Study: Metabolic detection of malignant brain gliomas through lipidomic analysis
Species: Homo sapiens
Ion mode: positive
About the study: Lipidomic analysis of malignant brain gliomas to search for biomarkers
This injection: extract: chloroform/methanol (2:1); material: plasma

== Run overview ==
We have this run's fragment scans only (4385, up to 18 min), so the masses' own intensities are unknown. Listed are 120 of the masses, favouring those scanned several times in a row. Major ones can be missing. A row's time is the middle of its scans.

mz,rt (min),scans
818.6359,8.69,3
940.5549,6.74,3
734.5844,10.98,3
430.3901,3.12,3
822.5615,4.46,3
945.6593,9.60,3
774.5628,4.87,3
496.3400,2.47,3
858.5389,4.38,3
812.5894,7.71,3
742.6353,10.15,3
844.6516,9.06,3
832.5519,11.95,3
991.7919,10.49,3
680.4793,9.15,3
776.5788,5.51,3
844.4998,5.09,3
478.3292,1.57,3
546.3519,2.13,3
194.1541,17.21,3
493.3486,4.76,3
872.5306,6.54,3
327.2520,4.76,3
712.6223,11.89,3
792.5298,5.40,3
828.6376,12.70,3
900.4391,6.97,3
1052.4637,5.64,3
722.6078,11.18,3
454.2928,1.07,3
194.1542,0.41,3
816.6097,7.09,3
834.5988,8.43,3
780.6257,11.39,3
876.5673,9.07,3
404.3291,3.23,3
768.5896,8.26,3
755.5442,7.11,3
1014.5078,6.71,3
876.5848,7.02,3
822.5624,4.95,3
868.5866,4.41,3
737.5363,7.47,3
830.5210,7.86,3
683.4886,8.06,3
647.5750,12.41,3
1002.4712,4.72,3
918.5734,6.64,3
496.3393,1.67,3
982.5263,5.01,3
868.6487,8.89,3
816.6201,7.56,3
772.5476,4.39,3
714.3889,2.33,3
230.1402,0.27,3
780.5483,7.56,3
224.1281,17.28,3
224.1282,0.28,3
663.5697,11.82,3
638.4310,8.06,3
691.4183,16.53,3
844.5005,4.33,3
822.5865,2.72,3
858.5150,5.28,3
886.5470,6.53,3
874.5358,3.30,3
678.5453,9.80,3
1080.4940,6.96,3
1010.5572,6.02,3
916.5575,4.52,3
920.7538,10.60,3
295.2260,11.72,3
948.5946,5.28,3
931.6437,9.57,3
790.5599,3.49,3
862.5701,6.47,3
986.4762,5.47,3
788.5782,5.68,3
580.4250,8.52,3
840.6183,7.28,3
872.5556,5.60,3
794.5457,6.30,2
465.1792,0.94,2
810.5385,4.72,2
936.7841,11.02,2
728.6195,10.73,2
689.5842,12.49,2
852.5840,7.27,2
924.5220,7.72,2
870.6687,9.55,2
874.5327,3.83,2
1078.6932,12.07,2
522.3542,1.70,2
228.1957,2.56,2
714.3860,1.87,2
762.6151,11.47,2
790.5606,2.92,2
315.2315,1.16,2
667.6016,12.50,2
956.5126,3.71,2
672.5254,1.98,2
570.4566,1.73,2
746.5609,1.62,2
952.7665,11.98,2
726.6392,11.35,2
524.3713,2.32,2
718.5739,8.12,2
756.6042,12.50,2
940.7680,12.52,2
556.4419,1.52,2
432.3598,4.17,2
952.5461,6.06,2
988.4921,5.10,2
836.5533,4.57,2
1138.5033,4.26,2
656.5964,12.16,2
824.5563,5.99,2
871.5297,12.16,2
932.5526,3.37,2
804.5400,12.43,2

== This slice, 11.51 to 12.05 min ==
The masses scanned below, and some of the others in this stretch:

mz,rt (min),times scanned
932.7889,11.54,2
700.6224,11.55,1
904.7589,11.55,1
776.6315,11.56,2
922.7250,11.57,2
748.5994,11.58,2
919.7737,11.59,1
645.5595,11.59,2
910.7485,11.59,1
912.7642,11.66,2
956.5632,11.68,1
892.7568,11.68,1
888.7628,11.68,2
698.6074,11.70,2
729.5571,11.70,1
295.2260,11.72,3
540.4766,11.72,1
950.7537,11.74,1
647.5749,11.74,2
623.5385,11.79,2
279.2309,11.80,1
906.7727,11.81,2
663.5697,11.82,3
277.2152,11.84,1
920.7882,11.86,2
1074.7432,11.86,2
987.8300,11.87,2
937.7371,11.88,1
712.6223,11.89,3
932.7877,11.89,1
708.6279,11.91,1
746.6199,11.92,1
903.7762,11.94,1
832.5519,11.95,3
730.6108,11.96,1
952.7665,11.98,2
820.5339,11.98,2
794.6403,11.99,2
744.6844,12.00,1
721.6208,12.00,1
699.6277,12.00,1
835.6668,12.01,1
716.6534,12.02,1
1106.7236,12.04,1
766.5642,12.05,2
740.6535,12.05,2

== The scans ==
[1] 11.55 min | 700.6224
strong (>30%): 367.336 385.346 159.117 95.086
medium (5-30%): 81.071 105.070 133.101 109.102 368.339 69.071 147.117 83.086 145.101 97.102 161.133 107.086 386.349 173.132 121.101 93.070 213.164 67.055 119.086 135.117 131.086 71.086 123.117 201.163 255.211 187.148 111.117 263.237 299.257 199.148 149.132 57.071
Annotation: Likely formula C45H78O4 ([M+NH4]+, ion C45H82NO4+). Estimated probability 0.96. Likely class: Steroids and steroid derivatives.
Fragment ions: 57.071: C4H9+; 67.055: C5H7+; 69.071: C5H9+; 71.086: C5H11+; 81.071: C6H9+; 83.086: C6H11+; 93.070: C7H9+; 95.086: C7H11+; 97.102: C7H13+; 105.070: C8H9+; 107.086: C8H11+; 109.102: C8H13+; 111.117: C8H15+; 119.086: C9H11+; 121.101: C9H13+; 123.117: C9H15+; 131.086: C10H11+; 133.101: C10H13+; 135.117: C10H15+; 145.101: C11H13+; 147.117: C11H15+; 149.132: C11H17+; 159.117: C12H15+; 161.133: C12H17+; 173.132: C13H17+; 187.148: C14H19+; 199.148: C15H19+; 201.163: C15H21+; 213.164: C16H21+; 255.211: C19H27+; 263.237: C18H31O+; 299.257: C18H35O3+; 367.336: C27H43+; 385.346: C27H45O+
Possible structures for C45H78O4 [M+NH4]+ (probability): CCCCCCCCC1OC1CCCCCCCC(=O)OC1CCC2(C)C3CCC4(C)C(C(C)CCCC(C)C)CCC4C3CC3OC32C1 (0.25); CCCCCCC(O)CC=CCCCCCCCC(=O)OC1CC(O)CC2=CCC3C4CCC(C(C)CCCC(C)C)C4(C)CCC3C21C (0.05); CCCCCCCCCCCCCC1COC(C(=O)OC2CCC3(C)C(=CCC4C3CCC3(C)C(C(C)CCCC(C)C)CCC43)C2)CO1 (0.04); none of these (0.66)

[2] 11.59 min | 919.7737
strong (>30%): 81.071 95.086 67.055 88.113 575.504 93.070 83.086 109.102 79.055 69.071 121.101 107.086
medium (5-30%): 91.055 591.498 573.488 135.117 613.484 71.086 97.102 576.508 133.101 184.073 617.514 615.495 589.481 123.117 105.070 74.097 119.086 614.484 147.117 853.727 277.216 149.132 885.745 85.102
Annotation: Ion formula probably C56H104NO8+. The selected precursor is its M+1 isotope peak. Estimated probability 0.84.

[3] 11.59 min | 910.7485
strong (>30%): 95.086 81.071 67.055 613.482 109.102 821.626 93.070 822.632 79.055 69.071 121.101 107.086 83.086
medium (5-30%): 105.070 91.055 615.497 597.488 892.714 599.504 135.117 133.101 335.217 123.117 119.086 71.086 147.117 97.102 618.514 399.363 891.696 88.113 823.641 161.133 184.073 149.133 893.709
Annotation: Ion formula C55H101NNaO7+; adduct and structure open. Another ion of the same compound would help confirm this. Estimated probability 0.95.
Fragment ions: 67.055: C5H7+; 69.071: C5H9+; 71.086: C5H11+; 79.055: C6H7+; 81.071: C6H9+; 83.086: C6H11+; 88.113: C5H14N+; 91.055: C7H7+; 93.070: C7H9+; 95.086: C7H11+; 97.102: C7H13+; 105.070: C8H9+; 107.086: C8H11+; 109.102: C8H13+; 119.086: C9H11+; 121.101: C9H13+; 123.117: C9H15+; 133.101: C10H13+; 135.117: C10H15+; 147.117: C11H15+; 149.133: C11H17+; 161.133: C12H17+; 618.514: C38H68NO5+; 823.641: C50H88NaO7+ loss of C5H13N

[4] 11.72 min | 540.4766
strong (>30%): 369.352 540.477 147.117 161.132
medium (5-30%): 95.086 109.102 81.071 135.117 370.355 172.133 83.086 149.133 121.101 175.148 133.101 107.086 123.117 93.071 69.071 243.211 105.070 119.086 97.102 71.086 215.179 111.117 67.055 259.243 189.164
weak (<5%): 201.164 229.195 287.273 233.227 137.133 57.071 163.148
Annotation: Likely formula C36H61NO2 ([M+H]+, ion C36H62NO2+). Estimated probability 0.79.
Fragment ions: 57.071: C4H9+; 67.055: C5H7+; 69.071: C5H9+; 71.086: C5H11+; 81.071: C6H9+; 83.086: C6H11+; 93.071: C7H9+; 95.086: C7H11+; 97.102: C7H13+; 105.070: C8H9+; 107.086: C8H11+; 109.102: C8H13+; 111.117: C8H15+; 119.086: C9H11+; 121.101: C9H13+; 123.117: C9H15+; 133.101: C10H13+; 135.117: C10H15+; 137.133: C10H17+; 147.117: C11H15+; 149.133: C11H17+; 161.132: C12H17+; 163.148: C12H19+; 172.133: C9H18NO2+; 175.148: C13H19+; 189.164: C14H21+; 201.164: C15H21+; 215.179: C16H23+; 229.195: C17H25+; 233.227: C17H29+; 243.211: C18H27+; 259.243: C19H31+; 287.273: C21H35+; 369.352: C27H45+ loss of C9H17NO2; 540.477: precursor
Possible structures for C36H61NO2 [M+H]+ (probability): CC(C)CCCC(C)C1CCC2C3CC=C4CC(NCC5(CC(=O)O)CCCCC5)CCC4(C)C3CCC12C (in silico) (0.09); CC(C)CCCC(C)C1CCC2C3CC=C4CC(OC(=O)CC5(CN)CCCCC5)CCC4(C)C3CCC12C (in silico) (0.06); none of these (0.85)

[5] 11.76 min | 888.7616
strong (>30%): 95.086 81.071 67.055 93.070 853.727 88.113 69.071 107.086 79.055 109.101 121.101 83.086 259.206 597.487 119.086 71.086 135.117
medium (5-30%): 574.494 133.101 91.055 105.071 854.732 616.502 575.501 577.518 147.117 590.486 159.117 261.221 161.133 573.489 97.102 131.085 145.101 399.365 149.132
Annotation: Ion formula C55H102NO7+; adduct and structure open. Estimated probability 0.97.
Fragment ions: 67.055: C5H7+; 69.071: C5H9+; 71.086: C5H11+; 79.055: C6H7+; 81.071: C6H9+; 83.086: C6H11+; 91.055: C7H7+; 93.070: C7H9+; 95.086: C7H11+; 97.102: C7H13+; 105.071: C8H9+; 107.086: C8H11+; 109.101: C8H13+; 119.086: C9H11+; 121.101: C9H13+; 131.085: C10H11+; 133.101: C10H13+; 135.117: C10H15+; 145.101: C11H13+; 147.117: C11H15+; 149.132: C11H17+; 159.117: C12H15+; 161.133: C12H17+; 259.206: C18H27O+; 261.221: C18H29O+; 399.365: C28H47O+; 573.489: C37H65O4+; 574.494: C37H66O4+•; 575.501: C37H67O4+; 577.518: C37H69O4+; 853.727: C55H97O6+ loss of H2O + NH3

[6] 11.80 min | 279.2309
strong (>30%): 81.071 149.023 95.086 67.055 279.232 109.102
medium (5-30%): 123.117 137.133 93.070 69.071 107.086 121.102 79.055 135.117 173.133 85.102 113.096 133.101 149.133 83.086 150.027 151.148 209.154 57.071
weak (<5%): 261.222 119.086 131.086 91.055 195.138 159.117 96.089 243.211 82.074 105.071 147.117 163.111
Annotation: Ion formula C18H31O2+; adduct and structure open. Estimated probability 1.00. Likely class: Fatty Acyls.
Fragment ions: 57.071: C4H9+; 67.055: C5H7+; 69.071: C5H9+; 79.055: C6H7+; 81.071: C6H9+ loss of C12H22O2; 83.086: C6H11+ loss of C12H20O2; 85.102: C6H13+ loss of C12H18O2; 91.055: C7H7+ loss of C11H24O2; 93.070: C7H9+ loss of C11H22O2; 95.086: C7H11+ loss of C11H20O2; 107.086: C8H11+ loss of C10H20O2; 109.102: C8H13+ loss of C10H18O2; 113.096: C7H13O+ loss of C11H18O; 119.086: C9H11+ loss of C9H20O2; 121.102: C9H13+ loss of C9H18O2; 123.117: C9H15+ loss of C9H16O2; 131.086: C10H11+; 133.101: C10H13+ loss of C8H18O2; 135.117: C10H15+ loss of C8H16O2; 137.133: C10H17+ loss of C8H14O2; 149.133: C11H17+ loss of C7H14O2; 151.148: C11H19+ loss of C7H12O2; 209.154: C13H21O2+ loss of C5H10; 261.222: C18H29O+ loss of H2O; 279.232: precursor

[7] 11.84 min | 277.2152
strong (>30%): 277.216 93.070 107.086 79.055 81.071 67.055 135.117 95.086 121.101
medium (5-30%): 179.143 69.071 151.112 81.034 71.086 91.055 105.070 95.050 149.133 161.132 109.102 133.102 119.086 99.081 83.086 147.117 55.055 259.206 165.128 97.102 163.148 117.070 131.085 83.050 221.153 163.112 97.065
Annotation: Ion formula C18H29O2+; adduct and structure open. Estimated probability 1.00.
Fragment ions: 55.055: C4H7+; 67.055: C5H7+; 69.071: C5H9+; 71.086: C5H11+; 79.055: C6H7+ loss of C12H22O2; 81.034: C5H5O+ loss of C13H24O; 81.071: C6H9+ loss of C12H20O2; 83.050: C5H7O+ loss of C13H22O; 83.086: C6H11+ loss of C12H18O2; 91.055: C7H7+ loss of C11H22O2; 93.070: C7H9+ loss of C11H20O2; 95.050: C6H7O+ loss of C12H22O; 95.086: C7H11+ loss of C11H18O2; 97.065: C6H9O+ loss of C12H20O; 97.102: C7H13+ loss of C11H16O2; 99.081: C6H11O+ loss of C12H18O; 105.070: C8H9+ loss of C10H20O2; 107.086: C8H11+ loss of C10H18O2; 109.102: C8H13+ loss of C10H16O2; 117.070: C9H9+ loss of C9H20O2; 119.086: C9H11+ loss of C9H18O2; 121.101: C9H13+ loss of C9H16O2; 131.085: C10H11+ loss of C8H18O2; 133.102: C10H13+ loss of C8H16O2; 135.117: C10H15+ loss of C8H14O2; 147.117: C11H15+ loss of C7H14O2; 149.133: C11H17+ loss of C7H12O2; 151.112: C10H15O+ loss of C8H14O; 161.132: C12H17+ loss of C6H12O2; 163.112: C11H15O+ loss of C7H14O; 163.148: C12H19+ loss of C6H10O2; 165.128: C11H17O+ loss of C7H12O; 179.143: C12H19O+ loss of C6H10O; 221.153: C14H21O2+ loss of C4H8; 259.206: C18H27O+ loss of H2O; 277.216: precursor

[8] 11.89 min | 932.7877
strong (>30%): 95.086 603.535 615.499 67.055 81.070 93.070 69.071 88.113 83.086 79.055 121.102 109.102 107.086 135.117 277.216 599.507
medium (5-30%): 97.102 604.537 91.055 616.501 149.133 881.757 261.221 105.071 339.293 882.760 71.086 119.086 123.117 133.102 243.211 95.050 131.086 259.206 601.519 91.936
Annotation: Ion formula C57H106NO8+; adduct and structure open. Estimated probability 0.96. Likely class: Glycerolipids.
Fragment ions: 67.055: C5H7+; 69.071: C5H9+; 71.086: C5H11+; 79.055: C6H7+; 81.070: C6H9+; 83.086: C6H11+; 91.055: C7H7+; 93.070: C7H9+; 95.050: C6H7O+; 95.086: C7H11+; 97.102: C7H13+; 105.071: C8H9+; 107.086: C8H11+; 109.102: C8H13+; 119.086: C9H11+; 121.102: C9H13+; 123.117: C9H15+; 131.086: C10H11+; 133.102: C10H13+; 135.117: C10H15+; 149.133: C11H17+; 243.211: C18H27+; 259.206: C18H27O+; 261.221: C18H29O+; 277.216: C18H29O2+; 599.507: C39H67O4+; 601.519: C39H69O4+; 603.535: C39H71O4+; 615.499: C39H67O5+; 882.760: C56H100NO6+

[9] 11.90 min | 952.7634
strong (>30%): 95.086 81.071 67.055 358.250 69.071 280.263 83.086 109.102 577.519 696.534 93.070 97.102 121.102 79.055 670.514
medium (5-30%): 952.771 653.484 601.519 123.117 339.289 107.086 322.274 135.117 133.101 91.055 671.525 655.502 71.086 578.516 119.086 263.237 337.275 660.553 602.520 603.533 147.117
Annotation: Low-mass fragments fit 147.117 C11H15+, 135.117 C10H15+, 133.101 C10H13+, 123.117 C9H15+, 121.102 C9H13+, 119.086 C9H11+, 109.102 C8H13+, 107.086 C8H11+, 97.102 C7H13+, 95.086 C7H11+, 93.070 C7H9+, 91.055 C7H7+, 83.086 C6H11+, 81.071 C6H9+, 79.055 C6H7+, 71.086 C5H11+, 69.071 C5H9+, 67.055 C5H7+. Possible markers: 91.055 (benzyl or tropylium).

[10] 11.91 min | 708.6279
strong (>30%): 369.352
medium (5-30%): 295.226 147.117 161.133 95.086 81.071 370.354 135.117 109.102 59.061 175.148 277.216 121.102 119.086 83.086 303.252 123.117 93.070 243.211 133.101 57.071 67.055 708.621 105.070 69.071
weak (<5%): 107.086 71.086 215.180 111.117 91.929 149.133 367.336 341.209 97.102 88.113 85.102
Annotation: Likely formula C47H78O3 ([M+NH4]+, ion C47H82NO3+). Estimated probability 0.98. Likely class: Steroids and steroid derivatives.
Fragment ions: 57.071: C4H9+; 67.055: C5H7+; 69.071: C5H9+; 81.071: C6H9+; 83.086: C6H11+; 93.070: C7H9+; 95.086: C7H11+; 105.070: C8H9+; 109.102: C8H13+; 119.086: C9H11+; 121.102: C9H13+; 123.117: C9H15+; 133.101: C10H13+; 135.117: C10H15+; 147.117: C11H15+; 161.133: C12H17+; 175.148: C13H19+; 243.211: C18H27+; 277.216: C18H29O2+; 295.226: C18H31O3+; 369.352: C27H45+

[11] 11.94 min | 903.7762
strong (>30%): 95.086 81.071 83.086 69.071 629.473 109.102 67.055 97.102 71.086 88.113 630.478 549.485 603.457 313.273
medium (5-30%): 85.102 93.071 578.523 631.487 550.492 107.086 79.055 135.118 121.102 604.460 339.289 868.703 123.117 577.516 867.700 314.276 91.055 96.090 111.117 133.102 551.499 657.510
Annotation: Ion formula C55H103N2O7+; adduct and structure open. Another ion of the same compound would help confirm this. Estimated probability 0.90.
Fragment ions: 67.055: C5H7+; 69.071: C5H9+; 71.086: C5H11+; 79.055: C6H7+; 81.071: C6H9+; 83.086: C6H11+; 85.102: C6H13+; 88.113: C5H14N+; 91.055: C7H7+; 93.071: C7H9+; 95.086: C7H11+; 97.102: C7H13+; 107.086: C8H11+; 109.102: C8H13+; 111.117: C8H15+; 121.102: C9H13+; 123.117: C9H15+; 133.102: C10H13+; 135.118: C10H15+; 313.273: C19H37O3+; 339.289: C21H39O3+; 549.485: C30H65N2O6+; 577.516: C32H69N2O6+; 604.460: C36H62NO6+; 631.487: C38H65NO6+•

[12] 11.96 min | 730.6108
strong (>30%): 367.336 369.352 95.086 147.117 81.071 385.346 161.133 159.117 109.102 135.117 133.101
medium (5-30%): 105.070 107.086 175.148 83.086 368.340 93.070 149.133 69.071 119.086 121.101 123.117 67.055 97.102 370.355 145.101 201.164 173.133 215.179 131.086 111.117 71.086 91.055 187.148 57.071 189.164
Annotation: Ion formula C47H81NNaO3+; adduct and structure open. Another ion of the same compound would help confirm this. Estimated probability 0.96.
Fragment ions: 57.071: C4H9+; 67.055: C5H7+; 69.071: C5H9+; 71.086: C5H11+; 81.071: C6H9+; 83.086: C6H11+; 91.055: C7H7+; 93.070: C7H9+; 95.086: C7H11+; 97.102: C7H13+; 105.070: C8H9+; 107.086: C8H11+; 109.102: C8H13+; 111.117: C8H15+; 119.086: C9H11+; 121.101: C9H13+; 123.117: C9H15+; 131.086: C10H11+; 133.101: C10H13+; 135.117: C10H15+; 145.101: C11H13+; 147.117: C11H15+; 149.133: C11H17+; 159.117: C12H15+; 161.133: C12H17+; 173.133: C13H17+; 175.148: C13H19+; 187.148: C14H19+; 189.164: C14H21+

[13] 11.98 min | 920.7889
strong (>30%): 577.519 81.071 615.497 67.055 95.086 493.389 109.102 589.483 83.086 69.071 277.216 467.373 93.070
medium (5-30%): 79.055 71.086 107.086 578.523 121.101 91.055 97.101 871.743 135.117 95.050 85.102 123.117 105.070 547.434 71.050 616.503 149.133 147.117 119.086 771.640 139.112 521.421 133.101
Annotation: Ion formula probably C56H106NO8+.
Fragment ions: 67.055: C5H7+; 69.071: C5H9+; 71.050: C4H7O+; 71.086: C5H11+; 79.055: C6H7+; 81.071: C6H9+; 83.086: C6H11+; 85.102: C6H13+; 91.055: C7H7+; 93.070: C7H9+; 95.050: C6H7O+; 95.086: C7H11+; 97.101: C7H13+; 105.070: C8H9+; 107.086: C8H11+; 109.102: C8H13+; 119.086: C9H11+; 121.101: C9H13+; 123.117: C9H15+; 133.101: C10H13+; 135.117: C10H15+; 139.112: C9H15O+; 147.117: C11H15+; 149.133: C11H17+; 277.216: C18H29O2+; 467.373: C28H51O5+; 493.389: C30H53O5+; 521.421: C32H57O5+; 547.434: C34H59O5+; 577.519: C37H69O4+; 589.483: C37H65O5+; 871.743: C55H99O7+

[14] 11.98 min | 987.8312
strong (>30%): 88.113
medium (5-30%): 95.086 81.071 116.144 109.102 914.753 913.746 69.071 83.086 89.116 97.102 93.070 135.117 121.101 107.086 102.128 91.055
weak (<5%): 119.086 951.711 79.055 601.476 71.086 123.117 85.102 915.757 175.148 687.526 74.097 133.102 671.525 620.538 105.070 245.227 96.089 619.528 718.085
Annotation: Ion formula probably C60H111N2O8+. Another ion of the same compound would help confirm this. Estimated probability 0.67.
Fragment ions: 69.071: C5H9+; 81.071: C6H9+; 83.086: C6H11+; 88.113: C5H14N+; 91.055: C7H7+; 93.070: C7H9+; 95.086: C7H11+; 97.102: C7H13+; 102.128: C6H16N+; 107.086: C8H11+; 109.102: C8H13+; 116.144: C7H18N+; 121.101: C9H13+; 135.117: C10H15+; 913.746: C57H101O8+ loss of C3H10N2; 914.753: C56H100NO8+ loss of C4H11N

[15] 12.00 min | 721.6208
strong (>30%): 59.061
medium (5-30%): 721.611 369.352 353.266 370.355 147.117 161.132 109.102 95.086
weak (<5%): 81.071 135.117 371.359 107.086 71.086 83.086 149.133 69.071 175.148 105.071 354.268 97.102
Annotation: Ion formula probably C47H81N2O3+. Another ion of the same compound would help confirm this. Estimated probability 0.71.
Fragment ions: 59.061: C2H7N2+; 81.071: C6H9+; 95.086: C7H11+; 109.102: C8H13+; 135.117: C10H15+; 147.117: C11H15+; 161.132: C12H17+

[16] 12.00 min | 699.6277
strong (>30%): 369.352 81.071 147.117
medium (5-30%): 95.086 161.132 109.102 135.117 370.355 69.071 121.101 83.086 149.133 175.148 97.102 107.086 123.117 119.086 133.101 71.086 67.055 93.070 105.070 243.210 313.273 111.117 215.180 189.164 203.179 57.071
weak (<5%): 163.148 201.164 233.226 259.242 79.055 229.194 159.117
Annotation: Ion formula probably C46H83O4+. Estimated probability 0.86.
Fragment ions: 57.071: C4H9+; 67.055: C5H7+; 69.071: C5H9+; 71.086: C5H11+; 81.071: C6H9+; 83.086: C6H11+; 93.070: C7H9+; 95.086: C7H11+; 97.102: C7H13+; 105.070: C8H9+; 107.086: C8H11+; 109.102: C8H13+; 111.117: C8H15+; 119.086: C9H11+; 121.101: C9H13+; 123.117: C9H15+; 133.101: C10H13+; 135.117: C10H15+; 147.117: C11H15+; 149.133: C11H17+; 161.132: C12H17+; 163.148: C12H19+; 175.148: C13H19+; 189.164: C14H21+; 201.164: C15H21+; 203.179: C15H23+; 215.180: C16H23+; 233.226: C17H29+; 243.210: C18H27+; 259.242: C19H31+; 313.273: C19H37O3+; 369.352: C27H45+

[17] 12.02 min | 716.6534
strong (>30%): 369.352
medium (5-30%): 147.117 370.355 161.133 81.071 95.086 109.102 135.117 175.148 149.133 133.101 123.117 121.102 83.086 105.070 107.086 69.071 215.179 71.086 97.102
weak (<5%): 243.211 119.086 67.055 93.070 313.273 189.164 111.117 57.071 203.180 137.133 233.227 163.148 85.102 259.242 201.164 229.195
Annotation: [M+NH4]+ of C46H82O4; a weak lead is CCCCCCCCCCCCCCCC(=O)OC(CO)COC1CCC2(C)C(=CCC3C2CCC2(C)C(C(C)CCCC(C)C)CCC32)C1 or something close to it. Estimated probability 0.51. Likely class: Steroids and steroid derivatives.
Fragment ions: 67.055: C5H7+; 69.071: C5H9+; 71.086: C5H11+; 81.071: C6H9+; 83.086: C6H11+; 93.070: C7H9+; 95.086: C7H11+; 97.102: C7H13+; 105.070: C8H9+; 107.086: C8H11+; 109.102: C8H13+; 119.086: C9H11+; 121.102: C9H13+; 123.117: C9H15+; 133.101: C10H13+; 135.117: C10H15+; 147.117: C11H15+; 149.133: C11H17+; 161.133: C12H17+; 175.148: C13H19+; 215.179: C16H23+; 243.211: C18H27+; 313.273: C19H37O3+; 369.352: C27H45+
Possible structures for C46H82O4 [M+NH4]+ (probability): CCCCCCCCCCCCCCCC(=O)OC(CO)COC1CCC2(C)C(=CCC3C2CCC2(C)C(C(C)CCCC(C)C)CCC32)C1 (0.36); CCCCCCCCCCCCCCCC(=O)OCC(O)COC1CCC2(C)C(=CCC3C2CCC2(C)C(C(C)CCCC(C)C)CCC32)C1 (in silico) (0.03); none of these (0.61)

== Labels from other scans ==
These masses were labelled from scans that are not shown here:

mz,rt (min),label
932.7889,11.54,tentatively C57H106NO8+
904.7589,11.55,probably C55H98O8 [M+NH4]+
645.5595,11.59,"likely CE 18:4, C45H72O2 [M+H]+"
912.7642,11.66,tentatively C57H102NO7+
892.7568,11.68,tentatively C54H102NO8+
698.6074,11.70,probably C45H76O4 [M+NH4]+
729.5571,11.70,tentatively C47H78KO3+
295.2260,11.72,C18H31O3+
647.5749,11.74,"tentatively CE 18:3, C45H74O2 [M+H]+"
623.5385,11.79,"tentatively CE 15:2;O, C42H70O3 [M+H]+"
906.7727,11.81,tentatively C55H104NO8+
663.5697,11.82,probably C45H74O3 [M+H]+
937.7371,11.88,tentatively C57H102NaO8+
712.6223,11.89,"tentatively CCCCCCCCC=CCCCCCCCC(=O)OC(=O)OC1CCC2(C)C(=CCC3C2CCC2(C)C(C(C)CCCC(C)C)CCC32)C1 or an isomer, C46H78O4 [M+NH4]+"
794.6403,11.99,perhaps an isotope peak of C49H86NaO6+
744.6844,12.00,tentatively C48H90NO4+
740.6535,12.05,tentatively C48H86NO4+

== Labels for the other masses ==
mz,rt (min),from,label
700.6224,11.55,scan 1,probably C45H78O4 [M+NH4]+
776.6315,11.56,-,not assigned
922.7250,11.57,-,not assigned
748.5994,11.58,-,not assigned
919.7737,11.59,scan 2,perhaps an isotope peak of C56H104NO8+
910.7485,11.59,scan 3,probably C55H101NNaO7+
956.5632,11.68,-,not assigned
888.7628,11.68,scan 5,C55H102NO7+
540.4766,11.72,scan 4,probably C36H61NO2 [M+H]+
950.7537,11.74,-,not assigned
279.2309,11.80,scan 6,C18H31O2+
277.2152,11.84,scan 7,C18H29O2+
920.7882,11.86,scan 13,tentatively C56H106NO8+
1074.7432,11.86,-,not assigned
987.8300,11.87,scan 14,tentatively C60H111N2O8+
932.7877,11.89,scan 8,C57H106NO8+
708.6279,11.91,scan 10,probably C47H78O3 [M+NH4]+
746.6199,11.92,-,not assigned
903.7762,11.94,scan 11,probably C55H103N2O7+
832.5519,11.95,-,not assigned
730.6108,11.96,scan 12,probably C47H81NNaO3+
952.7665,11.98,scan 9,not assigned
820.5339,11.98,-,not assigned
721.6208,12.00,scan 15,tentatively C47H81N2O3+
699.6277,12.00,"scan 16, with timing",probably [M+H]+ of the molecule that gives 716.6534 (C46H82O4)
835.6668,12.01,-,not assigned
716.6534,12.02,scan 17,"tentatively CCCCCCCCCCCCCCCC(=O)OC(CO)COC1CCC2(C)C(=CCC3C2CCC2(C)C(C(C)CCCC(C)C)CCC32)C1 or an isomer, C46H82O4 [M+NH4]+"
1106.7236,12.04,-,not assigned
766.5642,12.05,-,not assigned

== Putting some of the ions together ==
- At 12.02 min, 2 masses probably come from one molecule, tentatively CCCCCCCCCCCCCCCC(=O)OC(CO)COC1CCC2(C)C(=CCC3C2CCC2(C)C(C(C)CCCC(C)C)CCC32)C1 or an isomer (C46H82O4): 716.6534 [M+NH4]+ and 699.6277 [M+H]+.